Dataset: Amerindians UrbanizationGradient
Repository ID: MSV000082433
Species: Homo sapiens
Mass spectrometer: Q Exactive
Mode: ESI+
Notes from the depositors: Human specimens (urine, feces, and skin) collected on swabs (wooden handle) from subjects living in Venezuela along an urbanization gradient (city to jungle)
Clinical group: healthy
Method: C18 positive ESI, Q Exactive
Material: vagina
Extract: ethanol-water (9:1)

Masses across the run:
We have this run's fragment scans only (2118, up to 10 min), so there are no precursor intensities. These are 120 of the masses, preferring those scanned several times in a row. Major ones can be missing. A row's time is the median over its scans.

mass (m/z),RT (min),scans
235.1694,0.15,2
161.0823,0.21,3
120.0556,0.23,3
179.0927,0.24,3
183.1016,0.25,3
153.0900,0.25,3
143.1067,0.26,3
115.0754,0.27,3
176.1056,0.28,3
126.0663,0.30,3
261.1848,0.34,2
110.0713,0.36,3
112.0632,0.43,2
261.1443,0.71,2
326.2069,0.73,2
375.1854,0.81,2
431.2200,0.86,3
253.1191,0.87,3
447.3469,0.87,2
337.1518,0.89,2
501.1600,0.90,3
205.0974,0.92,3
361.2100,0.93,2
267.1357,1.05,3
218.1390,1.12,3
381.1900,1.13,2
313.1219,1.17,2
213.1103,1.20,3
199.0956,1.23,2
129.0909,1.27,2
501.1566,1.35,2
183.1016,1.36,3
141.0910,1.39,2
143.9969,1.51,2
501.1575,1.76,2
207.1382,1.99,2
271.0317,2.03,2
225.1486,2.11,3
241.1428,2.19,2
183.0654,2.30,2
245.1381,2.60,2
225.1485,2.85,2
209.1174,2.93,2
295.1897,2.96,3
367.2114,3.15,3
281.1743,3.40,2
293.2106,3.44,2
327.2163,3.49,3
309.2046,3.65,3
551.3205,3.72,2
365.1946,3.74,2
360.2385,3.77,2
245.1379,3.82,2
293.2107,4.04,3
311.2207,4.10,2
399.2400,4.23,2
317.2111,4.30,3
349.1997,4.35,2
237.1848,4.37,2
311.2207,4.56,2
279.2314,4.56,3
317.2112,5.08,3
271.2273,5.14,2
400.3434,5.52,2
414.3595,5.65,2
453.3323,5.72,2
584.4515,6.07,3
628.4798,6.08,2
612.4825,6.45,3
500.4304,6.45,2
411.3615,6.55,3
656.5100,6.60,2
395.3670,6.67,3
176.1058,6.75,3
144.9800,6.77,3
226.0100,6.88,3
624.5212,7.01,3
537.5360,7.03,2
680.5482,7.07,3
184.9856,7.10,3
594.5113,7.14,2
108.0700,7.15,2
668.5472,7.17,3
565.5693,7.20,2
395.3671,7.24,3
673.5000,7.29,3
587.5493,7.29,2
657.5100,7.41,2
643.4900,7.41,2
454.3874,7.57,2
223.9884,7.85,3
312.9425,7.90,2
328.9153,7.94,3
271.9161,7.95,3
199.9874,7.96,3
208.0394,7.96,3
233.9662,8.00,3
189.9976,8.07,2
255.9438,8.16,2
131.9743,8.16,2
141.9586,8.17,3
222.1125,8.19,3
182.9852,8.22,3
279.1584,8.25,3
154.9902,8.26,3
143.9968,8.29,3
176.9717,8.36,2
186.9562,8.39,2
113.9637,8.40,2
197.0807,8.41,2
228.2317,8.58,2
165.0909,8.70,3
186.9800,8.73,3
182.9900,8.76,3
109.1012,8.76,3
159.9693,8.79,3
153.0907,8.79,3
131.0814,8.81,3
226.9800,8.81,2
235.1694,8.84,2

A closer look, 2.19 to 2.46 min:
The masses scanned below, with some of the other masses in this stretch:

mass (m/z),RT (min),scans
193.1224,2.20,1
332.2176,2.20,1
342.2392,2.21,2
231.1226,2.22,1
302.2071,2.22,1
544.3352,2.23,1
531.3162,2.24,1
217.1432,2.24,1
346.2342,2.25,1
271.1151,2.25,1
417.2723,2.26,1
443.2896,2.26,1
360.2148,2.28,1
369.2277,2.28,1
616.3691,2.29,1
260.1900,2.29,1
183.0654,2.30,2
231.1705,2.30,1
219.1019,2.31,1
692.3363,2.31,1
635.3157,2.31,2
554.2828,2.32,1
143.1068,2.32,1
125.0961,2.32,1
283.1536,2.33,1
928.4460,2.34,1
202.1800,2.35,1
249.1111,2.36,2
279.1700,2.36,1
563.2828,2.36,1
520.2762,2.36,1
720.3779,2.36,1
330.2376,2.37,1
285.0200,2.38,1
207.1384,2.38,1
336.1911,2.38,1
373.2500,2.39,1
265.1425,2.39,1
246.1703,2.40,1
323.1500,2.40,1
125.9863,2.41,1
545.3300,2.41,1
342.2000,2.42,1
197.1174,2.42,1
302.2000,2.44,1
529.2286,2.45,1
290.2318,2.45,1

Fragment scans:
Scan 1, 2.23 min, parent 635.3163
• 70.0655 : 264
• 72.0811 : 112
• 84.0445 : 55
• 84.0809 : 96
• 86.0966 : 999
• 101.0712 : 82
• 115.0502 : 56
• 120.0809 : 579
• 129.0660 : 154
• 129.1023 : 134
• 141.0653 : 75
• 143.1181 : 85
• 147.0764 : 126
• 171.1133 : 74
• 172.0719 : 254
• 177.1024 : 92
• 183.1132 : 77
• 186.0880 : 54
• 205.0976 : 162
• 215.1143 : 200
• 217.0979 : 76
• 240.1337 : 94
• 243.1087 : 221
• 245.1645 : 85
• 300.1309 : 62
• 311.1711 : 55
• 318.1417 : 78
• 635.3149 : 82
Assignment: Low-mass fragments fit 147.0764 C5H11N2O3+, 129.0660 C5H9N2O2+, 120.0809 C8H10N+, 86.0966 C5H12N+, 70.0655 C4H8N+.

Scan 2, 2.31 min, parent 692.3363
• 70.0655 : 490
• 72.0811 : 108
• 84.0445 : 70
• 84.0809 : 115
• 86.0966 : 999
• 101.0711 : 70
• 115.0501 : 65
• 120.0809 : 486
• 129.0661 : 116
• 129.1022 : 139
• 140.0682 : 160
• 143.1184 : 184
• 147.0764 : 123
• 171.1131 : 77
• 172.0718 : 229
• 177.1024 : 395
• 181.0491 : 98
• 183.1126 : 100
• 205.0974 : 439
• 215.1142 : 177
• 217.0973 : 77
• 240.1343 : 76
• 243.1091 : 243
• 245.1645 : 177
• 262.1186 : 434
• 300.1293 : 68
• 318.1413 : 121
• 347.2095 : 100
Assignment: Low-mass fragments fit 147.0764 C5H11N2O3+, 143.1184 C7H15N2O+, 120.0809 C8H10N+, 86.0966 C5H12N+, 70.0655 C4H8N+.

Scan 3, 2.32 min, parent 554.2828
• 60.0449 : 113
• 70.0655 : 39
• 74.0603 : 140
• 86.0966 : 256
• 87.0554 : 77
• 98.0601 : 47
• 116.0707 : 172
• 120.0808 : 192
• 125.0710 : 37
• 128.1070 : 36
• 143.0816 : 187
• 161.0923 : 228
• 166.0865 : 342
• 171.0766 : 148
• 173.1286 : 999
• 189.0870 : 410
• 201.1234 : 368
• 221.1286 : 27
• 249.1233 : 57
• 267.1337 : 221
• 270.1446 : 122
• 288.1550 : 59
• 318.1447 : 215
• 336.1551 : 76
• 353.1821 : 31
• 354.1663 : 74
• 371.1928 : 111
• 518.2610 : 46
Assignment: Assigned ions: 201.1234 C9H17N2O3+, 189.0870 C7H13N2O4+, 173.1286 C8H17N2O2+. Likely formula C25H39N5O9 ([M+H]+, ion C25H40N5O9+). Estimated probability 0.87.
Possible structures for C25H39N5O9 [M+H]+ (probability): CC(C)CC(NC(=O)C(N)CO)C(=O)NC(CO)C(=O)NC(C(=O)NC(Cc1ccccc1)C(=O)O)C(C)O (in silico): 7% | CCC(C)C(NC(=O)C(N)CO)C(=O)NC(CO)C(=O)NC(C(=O)NC(Cc1ccccc1)C(=O)O)C(C)O (in silico): 4% | other: 89%

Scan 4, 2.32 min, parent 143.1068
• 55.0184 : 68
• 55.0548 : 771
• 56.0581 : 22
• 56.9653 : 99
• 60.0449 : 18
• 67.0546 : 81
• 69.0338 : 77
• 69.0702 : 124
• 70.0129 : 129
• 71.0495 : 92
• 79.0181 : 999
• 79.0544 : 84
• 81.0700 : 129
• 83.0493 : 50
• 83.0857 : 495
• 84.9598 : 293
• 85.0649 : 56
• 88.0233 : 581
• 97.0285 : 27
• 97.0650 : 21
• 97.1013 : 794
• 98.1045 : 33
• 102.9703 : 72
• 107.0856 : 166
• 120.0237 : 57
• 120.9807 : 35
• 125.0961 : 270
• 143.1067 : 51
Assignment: Neutral losses: H2O to 125.0961, 2 H2O to 107.0856, CH2O2 to 97.1013, C2H4O2 to 83.0857. Fragments: 125.0961 C8H13O+, 97.1013 C7H13+, 83.0857 C6H11+, 55.0548 C4H7+. Composition C8H15O2+; not identified further. May be an in-source fragment. Estimated probability 1.00.

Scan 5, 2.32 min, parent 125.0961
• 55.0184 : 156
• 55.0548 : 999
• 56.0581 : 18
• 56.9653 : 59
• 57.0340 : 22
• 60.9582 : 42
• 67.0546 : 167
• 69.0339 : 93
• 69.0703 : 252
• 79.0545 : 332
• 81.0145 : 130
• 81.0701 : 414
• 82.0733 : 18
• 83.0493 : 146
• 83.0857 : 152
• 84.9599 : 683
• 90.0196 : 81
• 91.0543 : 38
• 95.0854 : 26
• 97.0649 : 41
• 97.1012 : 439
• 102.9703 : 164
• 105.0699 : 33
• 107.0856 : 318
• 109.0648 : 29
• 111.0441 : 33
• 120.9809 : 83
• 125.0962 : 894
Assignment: Neutral losses: H2O to 107.0856, CO to 97.1012, C2H2O to 83.0857, C2H6O to 79.0545. Peaks explained: 97.1012 C7H13+, 81.0701 C6H9+, 55.0548 C4H7+. Likely formula C8H12O ([M+H]+, ion C8H13O+). Estimated probability 0.79.

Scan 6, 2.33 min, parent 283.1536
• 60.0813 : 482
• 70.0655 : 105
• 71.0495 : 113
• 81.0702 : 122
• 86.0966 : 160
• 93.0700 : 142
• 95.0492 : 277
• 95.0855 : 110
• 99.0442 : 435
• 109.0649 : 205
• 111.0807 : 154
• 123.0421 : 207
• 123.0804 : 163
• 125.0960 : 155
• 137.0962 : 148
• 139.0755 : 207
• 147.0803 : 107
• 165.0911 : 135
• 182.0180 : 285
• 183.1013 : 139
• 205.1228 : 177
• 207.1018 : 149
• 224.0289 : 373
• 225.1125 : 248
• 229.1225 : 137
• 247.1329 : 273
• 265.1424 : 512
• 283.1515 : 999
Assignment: Neutral losses: H2O to 265.1424, 2 H2O to 247.1329, 3 H2O to 229.1225, C6H10O4 to 137.0962. Low-mass fragments fit 93.0700 C7H9+, 86.0966 C5H12N+, 81.0702 C6H9+, 71.0495 C4H7O+, 60.0813 C3H10N+.

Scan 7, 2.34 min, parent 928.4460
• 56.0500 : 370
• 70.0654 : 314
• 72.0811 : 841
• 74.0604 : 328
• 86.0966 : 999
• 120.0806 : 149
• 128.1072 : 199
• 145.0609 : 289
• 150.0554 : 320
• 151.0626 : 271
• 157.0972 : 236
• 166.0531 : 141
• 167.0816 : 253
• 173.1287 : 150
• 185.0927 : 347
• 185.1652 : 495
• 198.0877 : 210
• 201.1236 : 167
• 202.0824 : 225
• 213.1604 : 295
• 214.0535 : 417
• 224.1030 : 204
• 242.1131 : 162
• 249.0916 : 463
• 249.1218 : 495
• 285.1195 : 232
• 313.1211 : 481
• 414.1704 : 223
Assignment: Ion formula probably C48H62N7O12+. This ion alone may not settle the call. Estimated probability 0.52.

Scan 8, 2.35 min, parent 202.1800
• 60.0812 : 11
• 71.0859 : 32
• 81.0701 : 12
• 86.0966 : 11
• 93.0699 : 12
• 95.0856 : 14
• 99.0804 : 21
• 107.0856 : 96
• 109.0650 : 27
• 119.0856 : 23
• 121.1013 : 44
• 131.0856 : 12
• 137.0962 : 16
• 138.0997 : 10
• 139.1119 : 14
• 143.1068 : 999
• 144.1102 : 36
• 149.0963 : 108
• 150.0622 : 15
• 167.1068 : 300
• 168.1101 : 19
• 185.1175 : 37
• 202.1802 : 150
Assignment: Neutral losses: C3H9N to 143.1068. Likely Hexanoylcholine, CCCCCC(=O)OCC[N+](C)(C)C (C11H24NO2, [M]+). Estimated probability 0.72. Likely class: Organonitrogen compounds.
Possible structures for C11H24NO2 [M]+ (probability): Hexanoylcholine, CCCCCC(=O)OCC[N+](C)(C)C: 72% | other: 28%

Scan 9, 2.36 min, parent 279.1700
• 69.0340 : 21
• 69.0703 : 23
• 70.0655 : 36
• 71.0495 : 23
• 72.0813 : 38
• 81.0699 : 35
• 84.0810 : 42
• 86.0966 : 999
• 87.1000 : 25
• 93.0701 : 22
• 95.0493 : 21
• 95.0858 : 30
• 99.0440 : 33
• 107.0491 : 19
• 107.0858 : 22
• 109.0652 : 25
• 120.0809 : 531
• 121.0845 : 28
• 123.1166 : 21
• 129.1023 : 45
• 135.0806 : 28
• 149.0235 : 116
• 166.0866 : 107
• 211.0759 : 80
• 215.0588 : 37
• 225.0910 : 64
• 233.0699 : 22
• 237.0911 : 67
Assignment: Marker ions: 120.0809 phenylalanine immonium, 86.0966 leucine/isoleucine immonium. Formula C15H22N2O3, ion [M+H]+. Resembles H-Leu-Phe-OH (CC(C)CC(N)C(=O)NC(Cc1ccccc1)C(=O)O) but not peak for peak; possibly an isomer. (Carboxylic acids and derivatives)

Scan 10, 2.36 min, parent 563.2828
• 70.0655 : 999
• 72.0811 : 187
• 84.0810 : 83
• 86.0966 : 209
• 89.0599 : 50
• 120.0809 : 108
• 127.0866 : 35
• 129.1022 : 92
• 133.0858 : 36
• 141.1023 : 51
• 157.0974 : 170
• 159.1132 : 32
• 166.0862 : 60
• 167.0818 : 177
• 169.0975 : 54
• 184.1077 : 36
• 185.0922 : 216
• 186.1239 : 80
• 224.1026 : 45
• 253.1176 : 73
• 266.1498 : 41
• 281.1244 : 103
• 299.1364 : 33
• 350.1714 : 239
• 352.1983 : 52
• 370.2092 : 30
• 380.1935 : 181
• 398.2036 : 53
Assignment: Fragments: 350.1714 C17H24N3O5+, 70.0655 C4H8N+. Likely formula C26H38N6O8 ([M+H]+, ion C26H39N6O8+). Estimated probability 0.96.

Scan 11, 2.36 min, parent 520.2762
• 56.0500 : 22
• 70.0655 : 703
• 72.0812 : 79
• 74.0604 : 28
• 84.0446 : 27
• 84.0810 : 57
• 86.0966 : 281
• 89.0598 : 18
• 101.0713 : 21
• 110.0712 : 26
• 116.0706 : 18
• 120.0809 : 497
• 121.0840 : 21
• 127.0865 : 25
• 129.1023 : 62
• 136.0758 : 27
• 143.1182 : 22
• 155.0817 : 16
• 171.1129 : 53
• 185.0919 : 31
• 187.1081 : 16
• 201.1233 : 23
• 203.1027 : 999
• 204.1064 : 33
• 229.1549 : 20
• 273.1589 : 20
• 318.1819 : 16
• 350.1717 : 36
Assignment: Assigned ions: 203.1027 C8H15N2O4+, 120.0809 C8H10N+, 86.0966 C5H12N+, 70.0655 C4H8N+. Likely formula C25H37N5O7 ([M+H]+, ion C25H38N5O7+). Estimated probability 0.97. Likely class: Polypeptides.
Possible structures for C25H37N5O7 [M+H]+ (probability): CC(N)C(=O)NC(C(=O)NC(Cc1ccccc1)C(=O)N1CCCC1C(=O)NC(CO)C(=O)O)C(C)C (in silico): 14% | other: 86%

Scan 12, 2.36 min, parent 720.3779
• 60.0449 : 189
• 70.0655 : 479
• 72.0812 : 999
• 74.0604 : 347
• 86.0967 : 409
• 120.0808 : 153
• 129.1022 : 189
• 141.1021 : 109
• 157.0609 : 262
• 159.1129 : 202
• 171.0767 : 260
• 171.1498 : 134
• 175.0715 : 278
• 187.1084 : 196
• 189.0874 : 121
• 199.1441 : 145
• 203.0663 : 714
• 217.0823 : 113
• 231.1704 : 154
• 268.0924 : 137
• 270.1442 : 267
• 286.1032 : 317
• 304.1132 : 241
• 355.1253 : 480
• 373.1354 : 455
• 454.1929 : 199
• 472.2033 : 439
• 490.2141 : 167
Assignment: Low-mass fragments fit 157.0609 C6H9N2O3+, 86.0967 C5H12N+, 74.0604 C3H8NO+, 72.0812 C4H10N+, 70.0655 C4H8N+.

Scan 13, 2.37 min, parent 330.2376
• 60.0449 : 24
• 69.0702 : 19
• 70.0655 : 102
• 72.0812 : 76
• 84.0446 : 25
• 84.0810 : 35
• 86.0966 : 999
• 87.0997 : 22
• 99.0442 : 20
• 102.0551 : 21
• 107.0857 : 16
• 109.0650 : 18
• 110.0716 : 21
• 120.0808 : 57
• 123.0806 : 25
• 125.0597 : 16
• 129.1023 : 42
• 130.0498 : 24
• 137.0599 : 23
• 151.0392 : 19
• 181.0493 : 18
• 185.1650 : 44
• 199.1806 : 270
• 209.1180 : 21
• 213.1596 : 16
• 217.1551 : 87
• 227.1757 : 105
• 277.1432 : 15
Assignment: Assigned product ions: 227.1757 C12H23N2O2+, 199.1806 C11H23N2O+, 86.0966 C5H12N+, 70.0655 C4H8N+. Likely formula C16H31N3O4 ([M+H]+, ion C16H32N3O4+). Estimated probability 0.94.

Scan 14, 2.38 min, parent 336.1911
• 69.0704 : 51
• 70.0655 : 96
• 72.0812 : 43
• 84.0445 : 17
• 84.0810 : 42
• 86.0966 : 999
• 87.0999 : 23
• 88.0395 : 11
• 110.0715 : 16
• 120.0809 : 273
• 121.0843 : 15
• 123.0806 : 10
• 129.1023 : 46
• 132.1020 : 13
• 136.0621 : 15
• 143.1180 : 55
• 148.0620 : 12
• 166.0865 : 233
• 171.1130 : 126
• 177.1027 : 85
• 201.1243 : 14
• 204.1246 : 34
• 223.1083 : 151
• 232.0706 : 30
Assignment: Fragments: 223.1083 C11H15N2O3+, 166.0865 C9H12NO2+, 120.0809 C8H10N+, 86.0966 C5H12N+. Tentatively Ile-Gly-Phe, CCC(C)C(N)C(=O)NCC(=O)NC(Cc1ccccc1)C(=O)O or a related isomer (C17H25N3O4, [M+H]+). Estimated probability 0.61. Likely class: Polypeptides.

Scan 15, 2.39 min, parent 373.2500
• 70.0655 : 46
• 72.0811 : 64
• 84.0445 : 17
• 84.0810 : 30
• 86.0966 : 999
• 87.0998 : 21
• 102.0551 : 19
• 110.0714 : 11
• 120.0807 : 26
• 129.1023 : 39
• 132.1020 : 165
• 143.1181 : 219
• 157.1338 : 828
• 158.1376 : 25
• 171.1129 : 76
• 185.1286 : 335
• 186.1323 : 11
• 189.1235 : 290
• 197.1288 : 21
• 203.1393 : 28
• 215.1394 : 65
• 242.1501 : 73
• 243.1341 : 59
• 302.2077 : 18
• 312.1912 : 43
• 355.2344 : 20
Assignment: Low-mass fragments fit 86.0966 C5H12N+, 72.0811 C4H10N+. Ranked ion formulas (unconfirmed): C22H33N2O3+ 0.09.

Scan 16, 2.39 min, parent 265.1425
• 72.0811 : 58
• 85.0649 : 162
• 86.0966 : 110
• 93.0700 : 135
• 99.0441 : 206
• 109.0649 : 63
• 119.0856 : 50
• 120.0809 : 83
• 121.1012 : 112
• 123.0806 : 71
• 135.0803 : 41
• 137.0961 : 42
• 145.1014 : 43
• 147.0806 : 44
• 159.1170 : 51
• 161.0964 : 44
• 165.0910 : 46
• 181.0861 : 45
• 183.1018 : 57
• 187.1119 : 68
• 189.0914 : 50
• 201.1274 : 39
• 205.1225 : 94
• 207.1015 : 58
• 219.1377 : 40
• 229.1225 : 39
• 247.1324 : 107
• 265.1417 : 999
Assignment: Neutral losses: H2O to 247.1324, CH2O2 to 219.1377, C2H4O2 to 205.1225, C6H10O4 to 119.0856. Low-mass fragments fit 159.1170 C12H15+, 120.0809 C8H10N+, 93.0700 C7H9+, 86.0966 C5H12N+, 72.0811 C4H10N+.

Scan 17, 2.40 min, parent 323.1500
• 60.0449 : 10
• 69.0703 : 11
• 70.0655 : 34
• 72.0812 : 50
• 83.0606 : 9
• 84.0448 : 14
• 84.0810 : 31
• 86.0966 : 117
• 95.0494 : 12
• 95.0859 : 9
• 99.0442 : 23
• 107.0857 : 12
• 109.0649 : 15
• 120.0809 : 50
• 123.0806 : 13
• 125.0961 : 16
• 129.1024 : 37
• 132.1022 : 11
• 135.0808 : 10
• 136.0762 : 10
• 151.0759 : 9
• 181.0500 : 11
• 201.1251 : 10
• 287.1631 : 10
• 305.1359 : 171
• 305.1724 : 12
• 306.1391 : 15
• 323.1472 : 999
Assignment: Low-mass fragments fit 120.0809 C8H10N+, 86.0966 C5H12N+, 84.0810 C5H10N+, 72.0812 C4H10N+, 70.0655 C4H8N+.

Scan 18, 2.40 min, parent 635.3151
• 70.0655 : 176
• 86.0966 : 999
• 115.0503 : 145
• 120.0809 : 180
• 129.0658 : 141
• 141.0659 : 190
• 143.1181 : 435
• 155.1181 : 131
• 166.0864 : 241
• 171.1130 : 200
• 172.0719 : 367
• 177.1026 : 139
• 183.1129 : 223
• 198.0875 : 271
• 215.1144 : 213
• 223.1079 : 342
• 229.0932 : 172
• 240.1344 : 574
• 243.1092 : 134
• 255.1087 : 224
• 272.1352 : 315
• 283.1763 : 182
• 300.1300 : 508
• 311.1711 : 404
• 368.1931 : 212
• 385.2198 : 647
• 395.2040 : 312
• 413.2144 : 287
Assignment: Peaks explained: 240.1344 C11H18N3O3+, 172.0719 C6H10N3O3+, 143.1181 C7H15N2O+, 86.0966 C5H12N+. Ion formula probably C28H43N8O9+. Estimated probability 0.56.
Possible structures for C28H42N8O9 [M+H]+ (probability): CCC(C)C(NC(=O)C(C)NC(=O)CNC(=O)C(Cc1ccccc1)NC(=O)C(CC(N)=O)NC(=O)C(N)CC(N)=O)C(=O)O: 14% | other: 86%

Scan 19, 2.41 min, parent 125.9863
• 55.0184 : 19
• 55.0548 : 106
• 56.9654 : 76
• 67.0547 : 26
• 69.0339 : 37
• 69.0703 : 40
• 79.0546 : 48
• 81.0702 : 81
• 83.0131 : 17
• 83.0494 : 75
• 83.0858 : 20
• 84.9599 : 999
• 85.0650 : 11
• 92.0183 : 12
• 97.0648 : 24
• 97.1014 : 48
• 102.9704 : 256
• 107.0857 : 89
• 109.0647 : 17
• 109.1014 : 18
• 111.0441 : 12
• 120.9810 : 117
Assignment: Unknown.

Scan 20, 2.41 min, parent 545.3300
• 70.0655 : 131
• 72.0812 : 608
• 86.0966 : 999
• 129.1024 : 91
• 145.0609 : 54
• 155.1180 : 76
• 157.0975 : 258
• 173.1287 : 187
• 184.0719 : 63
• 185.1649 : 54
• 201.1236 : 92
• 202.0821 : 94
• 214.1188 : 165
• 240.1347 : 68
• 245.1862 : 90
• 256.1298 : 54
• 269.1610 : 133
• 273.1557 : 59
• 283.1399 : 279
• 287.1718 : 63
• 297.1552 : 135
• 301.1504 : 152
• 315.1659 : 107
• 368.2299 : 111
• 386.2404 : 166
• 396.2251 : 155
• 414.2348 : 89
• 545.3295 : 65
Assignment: Low-mass fragments fit 145.0609 C5H9N2O3+, 86.0966 C5H12N+, 72.0812 C4H10N+, 70.0655 C4H8N+. Ranked ion formulas (unconfirmed): C24H45N6O8+ 0.12.

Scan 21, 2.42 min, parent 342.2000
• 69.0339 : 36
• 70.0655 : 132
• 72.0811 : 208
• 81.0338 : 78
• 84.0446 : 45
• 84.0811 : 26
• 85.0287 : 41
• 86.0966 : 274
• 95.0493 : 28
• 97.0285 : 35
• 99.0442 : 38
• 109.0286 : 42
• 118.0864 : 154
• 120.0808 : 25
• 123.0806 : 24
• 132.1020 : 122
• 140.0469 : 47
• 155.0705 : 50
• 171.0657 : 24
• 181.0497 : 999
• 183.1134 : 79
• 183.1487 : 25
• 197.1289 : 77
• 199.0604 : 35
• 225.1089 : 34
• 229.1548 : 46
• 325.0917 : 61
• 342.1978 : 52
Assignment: Low-mass fragments fit 118.0864 C5H12NO2+, 86.0966 C5H12N+, 81.0338 C5H5O+, 72.0811 C4H10N+, 70.0655 C4H8N+.

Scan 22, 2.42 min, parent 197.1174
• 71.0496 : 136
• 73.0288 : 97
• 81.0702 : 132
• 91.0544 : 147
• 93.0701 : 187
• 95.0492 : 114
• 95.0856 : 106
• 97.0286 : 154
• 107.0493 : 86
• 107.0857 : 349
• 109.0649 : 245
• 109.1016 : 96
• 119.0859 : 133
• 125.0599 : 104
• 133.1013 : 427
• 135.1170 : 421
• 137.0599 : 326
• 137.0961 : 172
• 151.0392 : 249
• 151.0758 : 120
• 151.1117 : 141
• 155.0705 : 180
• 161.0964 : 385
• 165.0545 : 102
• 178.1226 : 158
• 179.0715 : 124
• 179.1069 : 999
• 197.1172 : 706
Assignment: Neutral losses: H2O to 179.1069, 2 H2O to 161.0964, C3H6 to 155.0705, C2H4O2 to 137.0961. Assigned ions: 179.1069 C11H15O2+, 161.0964 C11H13O+, 137.0599 C8H9O2+, 135.1170 C10H15+, 109.0649 C7H9O+, 107.0857 C8H11+. Likely Loliolide, CC1(C)CC(O)CC2(C)OC(=O)C=C12 (C11H16O3, [M+H]+). Estimated probability 0.81. Likely class: Benzofurans.
Possible structures for C11H16O3 [M+H]+ (probability): Loliolide, CC1(C)CC(O)CC2(C)OC(=O)C=C12: 81% | other: 19%

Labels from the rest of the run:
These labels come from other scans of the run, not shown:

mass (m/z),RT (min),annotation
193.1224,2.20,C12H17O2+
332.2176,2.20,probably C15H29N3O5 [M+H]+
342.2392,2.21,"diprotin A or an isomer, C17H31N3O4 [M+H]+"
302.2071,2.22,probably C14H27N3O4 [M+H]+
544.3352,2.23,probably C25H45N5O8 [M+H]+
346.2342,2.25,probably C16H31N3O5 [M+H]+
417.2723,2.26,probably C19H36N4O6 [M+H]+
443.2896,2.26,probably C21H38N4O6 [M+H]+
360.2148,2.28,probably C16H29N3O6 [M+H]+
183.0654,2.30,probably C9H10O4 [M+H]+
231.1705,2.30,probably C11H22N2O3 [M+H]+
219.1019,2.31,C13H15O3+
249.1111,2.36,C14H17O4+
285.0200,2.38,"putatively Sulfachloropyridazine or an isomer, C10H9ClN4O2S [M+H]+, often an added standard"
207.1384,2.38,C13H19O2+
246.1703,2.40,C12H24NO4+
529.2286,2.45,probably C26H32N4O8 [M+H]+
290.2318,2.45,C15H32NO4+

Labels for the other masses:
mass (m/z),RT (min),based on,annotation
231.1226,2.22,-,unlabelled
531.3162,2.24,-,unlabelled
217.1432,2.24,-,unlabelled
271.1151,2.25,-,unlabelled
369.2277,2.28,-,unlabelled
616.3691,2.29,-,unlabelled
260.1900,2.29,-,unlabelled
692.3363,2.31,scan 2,unlabelled
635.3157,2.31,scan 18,tentatively C28H43N8O9+
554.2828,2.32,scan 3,probably C25H39N5O9 [M+H]+
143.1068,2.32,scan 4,C8H15O2+
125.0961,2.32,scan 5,probably C8H12O [M+H]+
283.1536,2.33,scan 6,unlabelled
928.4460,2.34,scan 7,tentatively C48H62N7O12+
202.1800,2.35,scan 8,"likely Hexanoylcholine, C11H24NO2 [M]+"
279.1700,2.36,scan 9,"tentatively H-Leu-Phe-OH or an isomer, C15H22N2O3 [M+H]+"
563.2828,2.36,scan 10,probably C26H38N6O8 [M+H]+
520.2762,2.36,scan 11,probably C25H37N5O7 [M+H]+
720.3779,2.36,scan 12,unlabelled
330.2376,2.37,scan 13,probably C16H31N3O4 [M+H]+
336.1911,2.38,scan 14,"tentatively Ile-Gly-Phe or an isomer, C17H25N3O4 [M+H]+"
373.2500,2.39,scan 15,unlabelled
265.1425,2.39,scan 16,unlabelled
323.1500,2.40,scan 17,unlabelled
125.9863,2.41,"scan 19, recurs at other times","unlabelled (perhaps background, or a peak's tail)"
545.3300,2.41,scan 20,unlabelled
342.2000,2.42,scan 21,unlabelled
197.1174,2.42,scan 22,"likely Loliolide, C11H16O3 [M+H]+"
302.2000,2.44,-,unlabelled